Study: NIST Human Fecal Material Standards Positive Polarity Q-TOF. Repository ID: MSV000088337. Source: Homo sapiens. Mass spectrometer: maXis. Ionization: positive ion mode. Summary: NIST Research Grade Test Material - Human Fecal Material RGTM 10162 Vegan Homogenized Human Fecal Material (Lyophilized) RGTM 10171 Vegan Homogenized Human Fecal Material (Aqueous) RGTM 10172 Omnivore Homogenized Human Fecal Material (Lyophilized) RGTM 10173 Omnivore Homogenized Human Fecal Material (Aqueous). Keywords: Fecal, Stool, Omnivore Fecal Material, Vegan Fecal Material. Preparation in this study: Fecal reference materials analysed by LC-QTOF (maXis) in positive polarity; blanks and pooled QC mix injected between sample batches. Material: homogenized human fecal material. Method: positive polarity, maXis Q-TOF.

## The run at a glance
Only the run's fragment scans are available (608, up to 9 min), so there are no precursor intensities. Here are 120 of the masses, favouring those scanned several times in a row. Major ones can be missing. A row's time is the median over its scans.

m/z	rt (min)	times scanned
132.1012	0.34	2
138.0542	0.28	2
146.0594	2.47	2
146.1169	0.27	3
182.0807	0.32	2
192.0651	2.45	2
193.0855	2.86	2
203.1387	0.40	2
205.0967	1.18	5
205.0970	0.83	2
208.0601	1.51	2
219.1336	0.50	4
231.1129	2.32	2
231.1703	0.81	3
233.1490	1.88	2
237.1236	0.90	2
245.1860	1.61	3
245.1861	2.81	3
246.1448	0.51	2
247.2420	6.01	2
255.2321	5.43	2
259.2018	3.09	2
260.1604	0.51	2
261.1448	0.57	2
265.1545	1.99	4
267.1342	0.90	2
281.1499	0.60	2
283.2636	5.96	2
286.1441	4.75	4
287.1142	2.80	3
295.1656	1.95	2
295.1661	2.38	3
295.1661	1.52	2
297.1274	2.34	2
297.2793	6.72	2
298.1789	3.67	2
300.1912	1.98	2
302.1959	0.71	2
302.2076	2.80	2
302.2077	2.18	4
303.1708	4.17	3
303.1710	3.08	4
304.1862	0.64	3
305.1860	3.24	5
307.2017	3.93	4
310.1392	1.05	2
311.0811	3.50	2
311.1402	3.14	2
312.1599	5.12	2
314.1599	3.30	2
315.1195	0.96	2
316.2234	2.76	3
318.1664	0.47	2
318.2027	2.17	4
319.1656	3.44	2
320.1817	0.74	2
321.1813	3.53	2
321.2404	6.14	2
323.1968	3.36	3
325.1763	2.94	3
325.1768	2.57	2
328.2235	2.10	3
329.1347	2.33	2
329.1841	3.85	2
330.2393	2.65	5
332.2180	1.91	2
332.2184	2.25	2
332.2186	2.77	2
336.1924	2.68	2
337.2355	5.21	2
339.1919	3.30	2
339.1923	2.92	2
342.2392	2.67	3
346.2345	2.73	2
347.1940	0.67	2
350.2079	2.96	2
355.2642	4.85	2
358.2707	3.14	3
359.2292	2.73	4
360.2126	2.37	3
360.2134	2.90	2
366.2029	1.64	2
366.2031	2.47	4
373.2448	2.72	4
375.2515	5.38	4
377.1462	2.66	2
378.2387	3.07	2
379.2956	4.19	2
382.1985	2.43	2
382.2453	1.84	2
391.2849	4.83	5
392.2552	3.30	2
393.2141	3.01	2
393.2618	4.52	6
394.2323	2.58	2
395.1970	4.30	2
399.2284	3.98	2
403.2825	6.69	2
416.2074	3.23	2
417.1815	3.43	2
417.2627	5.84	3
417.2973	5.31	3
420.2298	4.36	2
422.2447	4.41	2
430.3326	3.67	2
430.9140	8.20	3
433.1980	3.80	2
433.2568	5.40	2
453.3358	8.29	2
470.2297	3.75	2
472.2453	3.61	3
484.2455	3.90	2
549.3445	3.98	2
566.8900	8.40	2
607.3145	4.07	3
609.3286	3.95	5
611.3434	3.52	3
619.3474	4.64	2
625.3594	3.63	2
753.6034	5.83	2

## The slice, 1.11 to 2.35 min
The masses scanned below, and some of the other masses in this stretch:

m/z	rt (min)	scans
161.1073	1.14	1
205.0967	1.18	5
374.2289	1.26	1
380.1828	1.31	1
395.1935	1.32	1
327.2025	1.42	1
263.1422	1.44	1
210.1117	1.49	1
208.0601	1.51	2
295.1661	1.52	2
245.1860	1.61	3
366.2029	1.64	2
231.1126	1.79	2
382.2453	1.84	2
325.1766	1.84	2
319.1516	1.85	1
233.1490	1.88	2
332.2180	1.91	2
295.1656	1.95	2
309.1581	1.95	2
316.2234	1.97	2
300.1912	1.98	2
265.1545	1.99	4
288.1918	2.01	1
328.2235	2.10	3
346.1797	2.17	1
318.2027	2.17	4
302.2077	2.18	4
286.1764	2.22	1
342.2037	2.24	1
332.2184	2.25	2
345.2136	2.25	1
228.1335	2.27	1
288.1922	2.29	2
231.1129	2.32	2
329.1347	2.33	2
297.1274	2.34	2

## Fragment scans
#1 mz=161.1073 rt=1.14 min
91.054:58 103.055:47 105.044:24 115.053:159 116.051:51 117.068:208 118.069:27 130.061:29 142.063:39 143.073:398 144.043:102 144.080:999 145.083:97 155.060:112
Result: Likely Tryptamine, NCCc1c[nH]c2ccccc12 (C10H12N2, [M+H]+). Estimated probability 0.83. Class: Indoles and derivatives.
Structure candidates for C10H12N2 [M+H]+, most likely first: Tryptamine, NCCc1c[nH]c2ccccc12, p=83%; not listed, p=17%
Peak formulas, by exact mass: m/z 144.080 C10H10N+ (NH3 lost); m/z 143.073 C10H9N+•; m/z 117.068 C9H9+ (CH4N2 lost); m/z 115.053 C9H7+ (CH6N2 lost); m/z 91.054 C7H7+ (C3H6N2 lost)

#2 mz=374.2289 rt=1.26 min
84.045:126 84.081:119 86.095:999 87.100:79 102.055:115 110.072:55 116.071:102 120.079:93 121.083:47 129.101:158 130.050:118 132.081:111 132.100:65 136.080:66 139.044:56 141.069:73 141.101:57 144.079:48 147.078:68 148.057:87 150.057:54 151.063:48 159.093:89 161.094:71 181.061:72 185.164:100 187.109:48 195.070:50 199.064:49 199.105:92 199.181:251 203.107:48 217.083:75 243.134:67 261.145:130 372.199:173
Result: C17H32N3O6+; most likely C17H31N3O6 as [M+H]+. No structure assigned. Estimated probability 0.76.
Structure candidates for C17H31N3O6 [M+H]+, most likely first: Leu-Leu-Glu, CC(C)CC(N)C(=O)NC(CC(C)C)C(=O)NC(CCC(=O)O)C(=O)O, p=21%; Ile-Ile-Glu, CCC(C)C(N)C(=O)NC(C(=O)NC(CCC(=O)O)C(=O)O)C(C)CC, p=10%; Leu-Glu-Ile, CCC(C)C(NC(=O)C(CCC(=O)O)NC(=O)C(N)CC(C)C)C(=O)O, p=7%; Leu-Ile-Glu, CCC(C)C(NC(=O)C(N)CC(C)C)C(=O)NC(CCC(=O)O)C(=O)O, p=6%; Ile-Leu-Glu, CCC(C)C(N)C(=O)NC(CC(C)C)C(=O)NC(CCC(=O)O)C(=O)O, p=6%; not listed, p=50%
Peak formulas, by exact mass: m/z 261.145 C14H19N3O2+•; m/z 185.164 C10H21N2O+; m/z 181.061 C8H9N2O3+; m/z 141.101 C7H13N2O+; m/z 141.069 C11H9+; m/z 132.081 C9H10N+; m/z 130.050 C5H8NO3+; m/z 129.101 C6H13N2O+; m/z 116.071 C5H10NO2+; m/z 110.072 C5H8N3+; m/z 102.055 C4H8NO2+; m/z 86.095 C5H12N+; m/z 84.081 C5H10N+; m/z 84.045 C4H6NO+

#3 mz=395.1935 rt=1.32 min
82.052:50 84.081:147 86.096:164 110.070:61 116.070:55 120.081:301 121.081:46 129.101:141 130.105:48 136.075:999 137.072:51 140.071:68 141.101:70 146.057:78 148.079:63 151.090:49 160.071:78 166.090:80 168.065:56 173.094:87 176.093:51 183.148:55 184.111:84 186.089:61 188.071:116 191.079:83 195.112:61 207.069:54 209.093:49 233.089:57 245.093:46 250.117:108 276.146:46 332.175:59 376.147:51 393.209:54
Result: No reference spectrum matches. No formula scored well. Small ions: 168.065 C8H10NO3+, 116.070 C5H10NO2+, 86.096 C5H12N+, 84.081 C5H10N+.

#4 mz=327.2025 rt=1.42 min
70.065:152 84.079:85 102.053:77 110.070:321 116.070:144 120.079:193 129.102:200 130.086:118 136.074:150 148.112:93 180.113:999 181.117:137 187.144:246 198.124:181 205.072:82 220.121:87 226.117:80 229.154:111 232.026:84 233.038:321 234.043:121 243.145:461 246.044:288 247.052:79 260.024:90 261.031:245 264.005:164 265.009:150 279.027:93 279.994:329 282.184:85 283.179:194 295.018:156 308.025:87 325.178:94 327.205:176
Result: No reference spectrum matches. No formula scored well. Small ions: 148.112 C10H14N+, 130.086 C6H12NO2+, 129.102 C6H13N2O+, 116.070 C5H10NO2+, 70.065 C4H8N+.

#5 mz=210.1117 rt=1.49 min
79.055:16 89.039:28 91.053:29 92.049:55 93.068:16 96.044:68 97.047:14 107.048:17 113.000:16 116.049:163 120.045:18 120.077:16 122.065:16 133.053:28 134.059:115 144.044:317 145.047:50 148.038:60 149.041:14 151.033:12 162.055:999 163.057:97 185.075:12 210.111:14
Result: Ion formula C11H16NO3+; adduct and structure open. Estimated probability 0.99.
Peak formulas, by exact mass: m/z 210.111 precursor; m/z 162.055 C9H8NO2+; m/z 148.038 C8H6NO2+; m/z 144.044 C9H6NO+; m/z 134.059 C8H8NO+ (C3H8O2 lost); m/z 116.049 C8H6N+; m/z 96.044 C5H6NO+; m/z 92.049 C6H6N+

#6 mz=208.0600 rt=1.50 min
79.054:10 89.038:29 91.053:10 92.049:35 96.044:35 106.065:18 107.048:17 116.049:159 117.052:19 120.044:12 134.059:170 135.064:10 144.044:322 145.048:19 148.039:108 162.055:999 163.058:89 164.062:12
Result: C10H10NO4+; most likely C10H9NO4 as [M+H]+. No structure assigned. Estimated probability 1.00. Class: Indoles and derivatives.
Structure candidates for C10H9NO4 [M+H]+, most likely first: 2-(7-hydroxy-2-oxo-1,3-dihydroindol-3-yl)acetic acid, O=C(O)CC1C(=O)Nc2c(O)cccc21, p=14%; 2-(6-hydroxy-2-oxo-1,3-dihydroindol-3-yl)acetic acid, O=C(O)CC1C(=O)Nc2cc(O)ccc21, p=5%; 2-(5-hydroxy-2-oxo-1,3-dihydroindol-3-yl)acetic acid, O=C(O)CC1C(=O)Nc2ccc(O)cc21 (in silico), p=3%; not listed, p=78%
Peak formulas, by exact mass: m/z 162.055 C9H8NO2+ (CH2O2 lost); m/z 148.039 C8H6NO2+ (C2H4O2 lost); m/z 144.044 C9H6NO+ (CH2O2 + H2O lost); m/z 134.059 C8H8NO+ (C2H2O3 lost); m/z 116.049 C8H6N+ (C2H4O4 lost)

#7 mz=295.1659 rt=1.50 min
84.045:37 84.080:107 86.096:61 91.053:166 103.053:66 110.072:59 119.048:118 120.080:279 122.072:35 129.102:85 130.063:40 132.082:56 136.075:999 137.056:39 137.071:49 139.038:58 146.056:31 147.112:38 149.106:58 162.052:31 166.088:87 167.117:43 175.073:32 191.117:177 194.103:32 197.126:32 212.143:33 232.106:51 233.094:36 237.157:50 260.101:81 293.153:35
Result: [M+H]+ of C15H22N2O4; probably H-Tyr-Leu-OH, CC(C)CC(NC(=O)C(N)Cc1ccc(O)cc1)C(=O)O or a near isomer. Estimated probability 0.78. Class: Carboxylic acids and derivatives.
Peak formulas, by exact mass: m/z 237.157 C13H21N2O2+ (C2H2O2 lost); m/z 191.117 C11H15N2O+; m/z 167.117 C9H15N2O+; m/z 149.106 C9H13N2+; m/z 139.038 C7H7O3+; m/z 137.071 C7H9N2O+; m/z 136.075 C8H10NO+; m/z 129.102 C6H13N2O+; m/z 119.048 C8H7O+; m/z 91.053 C7H7+; m/z 86.096 C5H12N+; m/z 84.080 C5H10N+

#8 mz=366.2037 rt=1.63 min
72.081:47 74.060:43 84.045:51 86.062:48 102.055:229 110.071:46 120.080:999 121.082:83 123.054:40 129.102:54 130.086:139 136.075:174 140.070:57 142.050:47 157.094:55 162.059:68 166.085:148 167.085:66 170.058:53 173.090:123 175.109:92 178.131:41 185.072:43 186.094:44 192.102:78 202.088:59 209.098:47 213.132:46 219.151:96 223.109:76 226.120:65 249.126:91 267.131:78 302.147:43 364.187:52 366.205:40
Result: Tentative composition C18H28N3O5+. A better scan would help confirm this. Estimated probability 0.87.
Structure candidates for C18H27N3O5 [M+H]+, most likely first: Phe-Ser-Leu, CC(C)CC(NC(=O)C(CO)NC(=O)C(N)Cc1ccccc1)C(=O)O, p=4%; Tyr-Ile-Ala, CCC(C)C(NC(=O)C(N)Cc1ccc(O)cc1)C(=O)NC(C)C(=O)O, p=3%; Leu-Ser-Phe, CC(C)CC(N)C(=O)NC(CO)C(=O)NC(Cc1ccccc1)C(=O)O, p=3%; not listed, p=90%
Peak formulas, by exact mass: m/z 302.147 C16H20N3O3+; m/z 267.131 C13H19N2O4+ (C5H9NO lost); m/z 192.102 C11H14NO2+; m/z 173.090 C7H13N2O3+; m/z 167.085 C13H11+; m/z 166.085 C9H12NO2+; m/z 140.070 C7H10NO2+; m/z 136.075 C8H10NO+; m/z 130.086 C6H12NO2+; m/z 129.102 C6H13N2O+; m/z 110.071 C5H8N3+; m/z 102.055 C4H8NO2+; m/z 74.060 C3H8NO+; m/z 72.081 C4H10N+

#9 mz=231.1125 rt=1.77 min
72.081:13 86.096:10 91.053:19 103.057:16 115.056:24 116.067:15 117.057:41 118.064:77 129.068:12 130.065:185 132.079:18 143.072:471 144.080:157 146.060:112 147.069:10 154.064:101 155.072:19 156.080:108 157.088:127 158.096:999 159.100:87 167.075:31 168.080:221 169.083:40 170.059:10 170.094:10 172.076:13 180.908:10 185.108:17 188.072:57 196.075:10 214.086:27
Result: [M+H]+, C13H14N2O2, C1(C(=O)O)Cc2c([nH]c3ccccc23)C(C)N1, Tetrahydroharman-3-carboxylic acid [level 2] Stereochemistry is not determined. (Alkaloids and derivatives > Harmala alkaloids).
Peak formulas, by exact mass: m/z 214.086 C13H12NO2+ (NH3 lost); m/z 196.075 C13H10NO+ (H2O + NH3 lost); m/z 168.080 C12H10N+ (CH5NO2 lost); m/z 158.096 C11H12N+ (C2H3NO2 lost); m/z 157.088 C11H11N+•; m/z 156.080 C11H10N+ (C2H5NO2 lost); m/z 154.064 C11H8N+ (C2H7NO2 lost); m/z 146.060 C9H8NO+ (C4H7NO lost); m/z 144.080 C10H10N+ (C3H5NO2 lost); m/z 143.072 C10H9N+•; m/z 130.065 C9H8N+ indolylmethyl (quinolinium); m/z 118.064 C8H8N+

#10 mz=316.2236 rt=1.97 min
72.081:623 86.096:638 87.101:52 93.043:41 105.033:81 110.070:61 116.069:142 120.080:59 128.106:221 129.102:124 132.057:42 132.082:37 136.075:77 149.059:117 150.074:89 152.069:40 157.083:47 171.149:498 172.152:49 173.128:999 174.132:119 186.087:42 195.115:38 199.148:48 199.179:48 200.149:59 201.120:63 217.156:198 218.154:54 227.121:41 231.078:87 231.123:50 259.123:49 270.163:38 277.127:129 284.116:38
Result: C15H30N3O4+; most likely C15H29N3O4 as [M+H]+. No structure assigned. Estimated probability 0.94.
Peak formulas, by exact mass: m/z 218.154 C14H20NO+; m/z 217.156 C13H19N3+•; m/z 199.179 C11H23N2O+; m/z 186.087 C7H12N3O3+; m/z 173.128 C8H17N2O2+; m/z 171.149 C9H19N2O+; m/z 149.059 C9H9O2+; m/z 136.075 C8H10NO+; m/z 129.102 C6H13N2O+; m/z 128.106 C7H14NO+; m/z 110.070 C5H8N3+; m/z 105.033 C7H5O+; m/z 93.043 C5H5N2+; m/z 86.096 C5H12N+; m/z 72.081 C4H10N+

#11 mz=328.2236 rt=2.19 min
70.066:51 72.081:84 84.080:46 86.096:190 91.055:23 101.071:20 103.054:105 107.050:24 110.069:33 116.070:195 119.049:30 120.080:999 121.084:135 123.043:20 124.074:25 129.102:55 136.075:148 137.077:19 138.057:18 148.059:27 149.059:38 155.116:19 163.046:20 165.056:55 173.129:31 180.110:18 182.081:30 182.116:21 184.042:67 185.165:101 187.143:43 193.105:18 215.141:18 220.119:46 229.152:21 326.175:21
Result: C16H30N3O4+; most likely C16H29N3O4 as [M+H]+. No structure assigned. Estimated probability 0.96.
Peak formulas, by exact mass: m/z 187.143 C9H19N2O2+; m/z 136.075 C8H10NO+; m/z 129.102 C6H13N2O+; m/z 116.070 C5H10NO2+; m/z 103.054 C8H7+; m/z 86.096 C5H12N+; m/z 84.080 C5H10N+; m/z 72.081 C4H10N+

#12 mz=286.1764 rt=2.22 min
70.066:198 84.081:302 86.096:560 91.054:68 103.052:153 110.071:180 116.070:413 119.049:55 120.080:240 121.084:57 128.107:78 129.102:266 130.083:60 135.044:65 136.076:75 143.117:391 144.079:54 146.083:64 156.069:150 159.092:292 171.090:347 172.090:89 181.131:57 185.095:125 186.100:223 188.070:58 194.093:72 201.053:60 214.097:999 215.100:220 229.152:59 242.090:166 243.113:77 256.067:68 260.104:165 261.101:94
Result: Ion formula C13H24N3O4+; adduct and structure open. A better scan would help confirm this.

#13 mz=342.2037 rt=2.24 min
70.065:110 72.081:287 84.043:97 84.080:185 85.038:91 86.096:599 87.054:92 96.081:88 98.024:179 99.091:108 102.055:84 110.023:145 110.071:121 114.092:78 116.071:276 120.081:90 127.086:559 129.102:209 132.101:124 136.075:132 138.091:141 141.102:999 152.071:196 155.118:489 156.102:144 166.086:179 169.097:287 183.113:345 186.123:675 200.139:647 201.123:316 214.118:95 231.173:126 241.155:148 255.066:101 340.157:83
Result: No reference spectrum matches. No formula scored well. Small ions: 155.118 C8H15N2O+, 152.071 C8H10NO2+, 141.102 C7H13N2O+, 138.091 C8H12NO+, 129.102 C6H13N2O+, 116.071 C5H10NO2+, 110.023 C5H4NO2+, 102.055 C4H8NO2+, 99.091 C5H11N2+, 98.024 C4H4NO2+, 96.081 C6H10N+, 87.054 C3H7N2O+, 86.096 C5H12N+, 84.080 C5H10N+, 72.081 C4H10N+, 70.065 C4H8N+.

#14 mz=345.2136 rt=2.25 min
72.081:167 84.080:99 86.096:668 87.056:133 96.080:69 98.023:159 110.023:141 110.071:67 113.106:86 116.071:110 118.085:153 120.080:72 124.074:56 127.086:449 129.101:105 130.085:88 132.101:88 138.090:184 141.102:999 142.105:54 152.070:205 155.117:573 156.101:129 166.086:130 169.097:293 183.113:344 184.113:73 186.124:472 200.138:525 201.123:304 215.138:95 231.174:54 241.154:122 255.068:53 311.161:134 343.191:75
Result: C15H29N4O5+; most likely C15H28N4O5 as [M+H]+. No structure assigned. Estimated probability 0.98.
Structure candidates for C15H28N4O5 [M+H]+, most likely first: Asn-Val-Leu, CC(C)CC(NC(=O)C(NC(=O)C(N)CC(N)=O)C(C)C)C(=O)O, p=19%; Asn-Val-Ile, CCC(C)C(NC(=O)C(NC(=O)C(N)CC(N)=O)C(C)C)C(=O)O, p=5%; not listed, p=76%
Peak formulas, by exact mass: m/z 241.154 C12H21N2O3+; m/z 215.138 C10H19N2O3+; m/z 201.123 C9H17N2O3+; m/z 200.138 C9H18N3O2+; m/z 186.124 C8H16N3O2+; m/z 183.113 C9H15N2O2+; m/z 169.097 C8H13N2O2+; m/z 166.086 C9H12NO2+; m/z 156.101 C8H14NO2+; m/z 155.117 C8H15N2O+; m/z 152.070 C8H10NO2+; m/z 141.102 C7H13N2O+; m/z 138.090 C8H12NO+; m/z 132.101 C6H14NO2+; m/z 129.101 C6H13N2O+; m/z 127.086 C6H11N2O+; m/z 116.071 C5H10NO2+; m/z 113.106 C6H13N2+; m/z 110.071 C5H8N3+; m/z 110.023 C5H4NO2+; m/z 98.023 C4H4NO2+; m/z 96.080 C6H10N+; m/z 87.056 C3H7N2O+; m/z 86.096 C5H12N+; m/z 84.080 C5H10N+; m/z 72.081 C4H10N+

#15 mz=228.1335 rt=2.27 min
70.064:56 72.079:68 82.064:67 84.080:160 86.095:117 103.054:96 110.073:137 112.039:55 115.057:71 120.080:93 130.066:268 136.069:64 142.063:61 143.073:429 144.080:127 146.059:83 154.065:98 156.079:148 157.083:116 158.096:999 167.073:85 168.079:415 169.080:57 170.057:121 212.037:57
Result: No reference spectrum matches. No formula scored well. Small ions: 112.039 C5H6NO2+, 86.095 C5H12N+, 84.080 C5H10N+, 82.064 C5H8N+, 70.064 C4H8N+.

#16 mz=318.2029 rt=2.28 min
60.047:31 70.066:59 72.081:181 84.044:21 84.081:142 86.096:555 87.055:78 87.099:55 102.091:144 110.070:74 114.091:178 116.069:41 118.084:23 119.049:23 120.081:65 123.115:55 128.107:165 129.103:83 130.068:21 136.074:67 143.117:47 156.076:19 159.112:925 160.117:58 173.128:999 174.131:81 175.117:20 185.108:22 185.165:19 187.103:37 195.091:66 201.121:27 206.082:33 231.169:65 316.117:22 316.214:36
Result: C14H28N3O5+; most likely C14H27N3O5 as [M+H]+. No structure assigned. Estimated probability 0.95. Class: Carboxylic acids and derivatives.
Structure candidates for C14H27N3O5 [M+H]+, most likely first: Ser-Val-Ile, CCC(C)C(NC(=O)C(NC(=O)C(N)CO)C(C)C)C(=O)O, p=20%; Ser-Val-Leu, CC(C)CC(NC(=O)C(NC(=O)C(N)CO)C(C)C)C(=O)O, p=15%; Ser-Leu-Val, CC(C)CC(NC(=O)C(N)CO)C(=O)NC(C(=O)O)C(C)C, p=7%; not listed, p=58%
Peak formulas, by exact mass: m/z 231.169 C11H23N2O3+ (C3H5NO2 lost); m/z 173.128 C8H17N2O2+; m/z 159.112 C7H15N2O2+; m/z 143.117 C7H15N2O+; m/z 136.074 C8H10NO+; m/z 129.103 C6H13N2O+; m/z 128.107 C7H14NO+; m/z 114.091 C6H12NO+; m/z 102.091 C5H12NO+; m/z 87.055 C3H7N2O+; m/z 86.096 C5H12N+; m/z 84.081 C5H10N+; m/z 72.081 C4H10N+

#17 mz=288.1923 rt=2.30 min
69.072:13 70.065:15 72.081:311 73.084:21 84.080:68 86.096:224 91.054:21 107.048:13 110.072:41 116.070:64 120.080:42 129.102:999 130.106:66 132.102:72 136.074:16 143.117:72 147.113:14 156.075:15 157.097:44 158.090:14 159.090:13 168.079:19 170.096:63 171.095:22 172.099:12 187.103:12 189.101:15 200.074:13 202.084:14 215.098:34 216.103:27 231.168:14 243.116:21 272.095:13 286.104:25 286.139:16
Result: C13H26N3O4+; most likely C13H25N3O4 as [M+H]+. No structure assigned. Estimated probability 0.95. Class: Carboxylic acids and derivatives.
Structure candidates for C13H25N3O4 [M+H]+, most likely first: Gly-Val-Leu, CC(C)CC(NC(=O)C(NC(=O)CN)C(C)C)C(=O)O, p=32%; Gly-Val-Ile, CCC(C)C(NC(=O)C(NC(=O)CN)C(C)C)C(=O)O, p=7%; not listed, p=61%
Peak formulas, by exact mass: m/z 170.096 C12H12N+; m/z 157.097 C7H13N2O2+; m/z 143.117 C7H15N2O+; m/z 132.102 C6H14NO2+; m/z 129.102 C6H13N2O+; m/z 116.070 C5H10NO2+; m/z 86.096 C5H12N+; m/z 84.080 C5H10N+; m/z 72.081 C4H10N+

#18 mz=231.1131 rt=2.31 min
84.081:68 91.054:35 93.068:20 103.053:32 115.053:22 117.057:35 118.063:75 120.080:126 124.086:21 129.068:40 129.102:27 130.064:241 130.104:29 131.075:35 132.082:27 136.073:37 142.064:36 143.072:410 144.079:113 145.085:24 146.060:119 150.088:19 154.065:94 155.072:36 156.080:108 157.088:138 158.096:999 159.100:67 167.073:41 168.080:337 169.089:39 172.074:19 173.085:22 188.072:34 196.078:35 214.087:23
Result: Level 2: Tetrahydroharman-3-carboxylic acid | C13H14N2O2 | [M+H]+ | c12[nH]c3ccccc3c1CC(C(=O)O)NC2C. (Harmala alkaloids).
Peak formulas, by exact mass: m/z 168.080 C12H10N+ (CH5NO2 lost); m/z 158.096 C11H12N+ (C2H3NO2 lost); m/z 157.088 C11H11N+•; m/z 156.080 C11H10N+ (C2H5NO2 lost); m/z 154.065 C11H8N+ (C2H7NO2 lost); m/z 146.060 C9H8NO+ (C4H7NO lost); m/z 144.079 C10H10N+ (C3H5NO2 lost); m/z 143.072 C10H9N+•; m/z 142.064 C10H8N+ (C3H7NO2 lost)

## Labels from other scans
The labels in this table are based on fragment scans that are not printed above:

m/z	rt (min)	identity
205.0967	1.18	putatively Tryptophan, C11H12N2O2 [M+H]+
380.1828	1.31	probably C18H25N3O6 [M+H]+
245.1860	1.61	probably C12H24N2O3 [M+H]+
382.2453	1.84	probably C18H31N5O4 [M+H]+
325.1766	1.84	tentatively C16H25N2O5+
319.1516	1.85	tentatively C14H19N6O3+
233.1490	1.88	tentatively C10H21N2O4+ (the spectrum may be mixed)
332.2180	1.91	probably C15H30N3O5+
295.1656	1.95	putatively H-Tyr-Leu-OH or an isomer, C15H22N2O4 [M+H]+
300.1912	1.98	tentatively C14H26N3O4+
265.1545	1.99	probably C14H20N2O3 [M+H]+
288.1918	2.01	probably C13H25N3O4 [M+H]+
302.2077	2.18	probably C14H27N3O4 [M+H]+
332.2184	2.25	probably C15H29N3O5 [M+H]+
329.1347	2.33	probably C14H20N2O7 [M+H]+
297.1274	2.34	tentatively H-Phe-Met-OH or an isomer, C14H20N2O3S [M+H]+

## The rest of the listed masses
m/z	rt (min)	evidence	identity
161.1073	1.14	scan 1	likely Tryptamine, C10H12N2 [M+H]+
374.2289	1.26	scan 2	probably C17H31N3O6 [M+H]+
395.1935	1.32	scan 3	unknown
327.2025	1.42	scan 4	unknown
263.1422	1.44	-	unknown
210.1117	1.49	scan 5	C11H16NO3+
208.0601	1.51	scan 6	probably C10H9NO4 [M+H]+
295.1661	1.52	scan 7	likely H-Tyr-Leu-OH or an isomer, C15H22N2O4 [M+H]+
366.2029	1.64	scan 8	tentatively C18H28N3O5+
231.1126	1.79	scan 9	putatively Tetrahydroharman-3-carboxylic acid, C13H14N2O2 [M+H]+
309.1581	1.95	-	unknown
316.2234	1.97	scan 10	probably C15H29N3O4 [M+H]+
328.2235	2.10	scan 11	probably C16H29N3O4 [M+H]+
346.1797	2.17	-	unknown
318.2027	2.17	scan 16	probably C14H27N3O5 [M+H]+
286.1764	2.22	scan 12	probably C13H24N3O4+
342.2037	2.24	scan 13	unknown
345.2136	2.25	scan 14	probably C15H28N4O5 [M+H]+
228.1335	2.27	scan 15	unknown
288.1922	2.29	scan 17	probably C13H25N3O4 [M+H]+
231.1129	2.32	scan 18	putatively Tetrahydroharman-3-carboxylic acid, C13H14N2O2 [M+H]+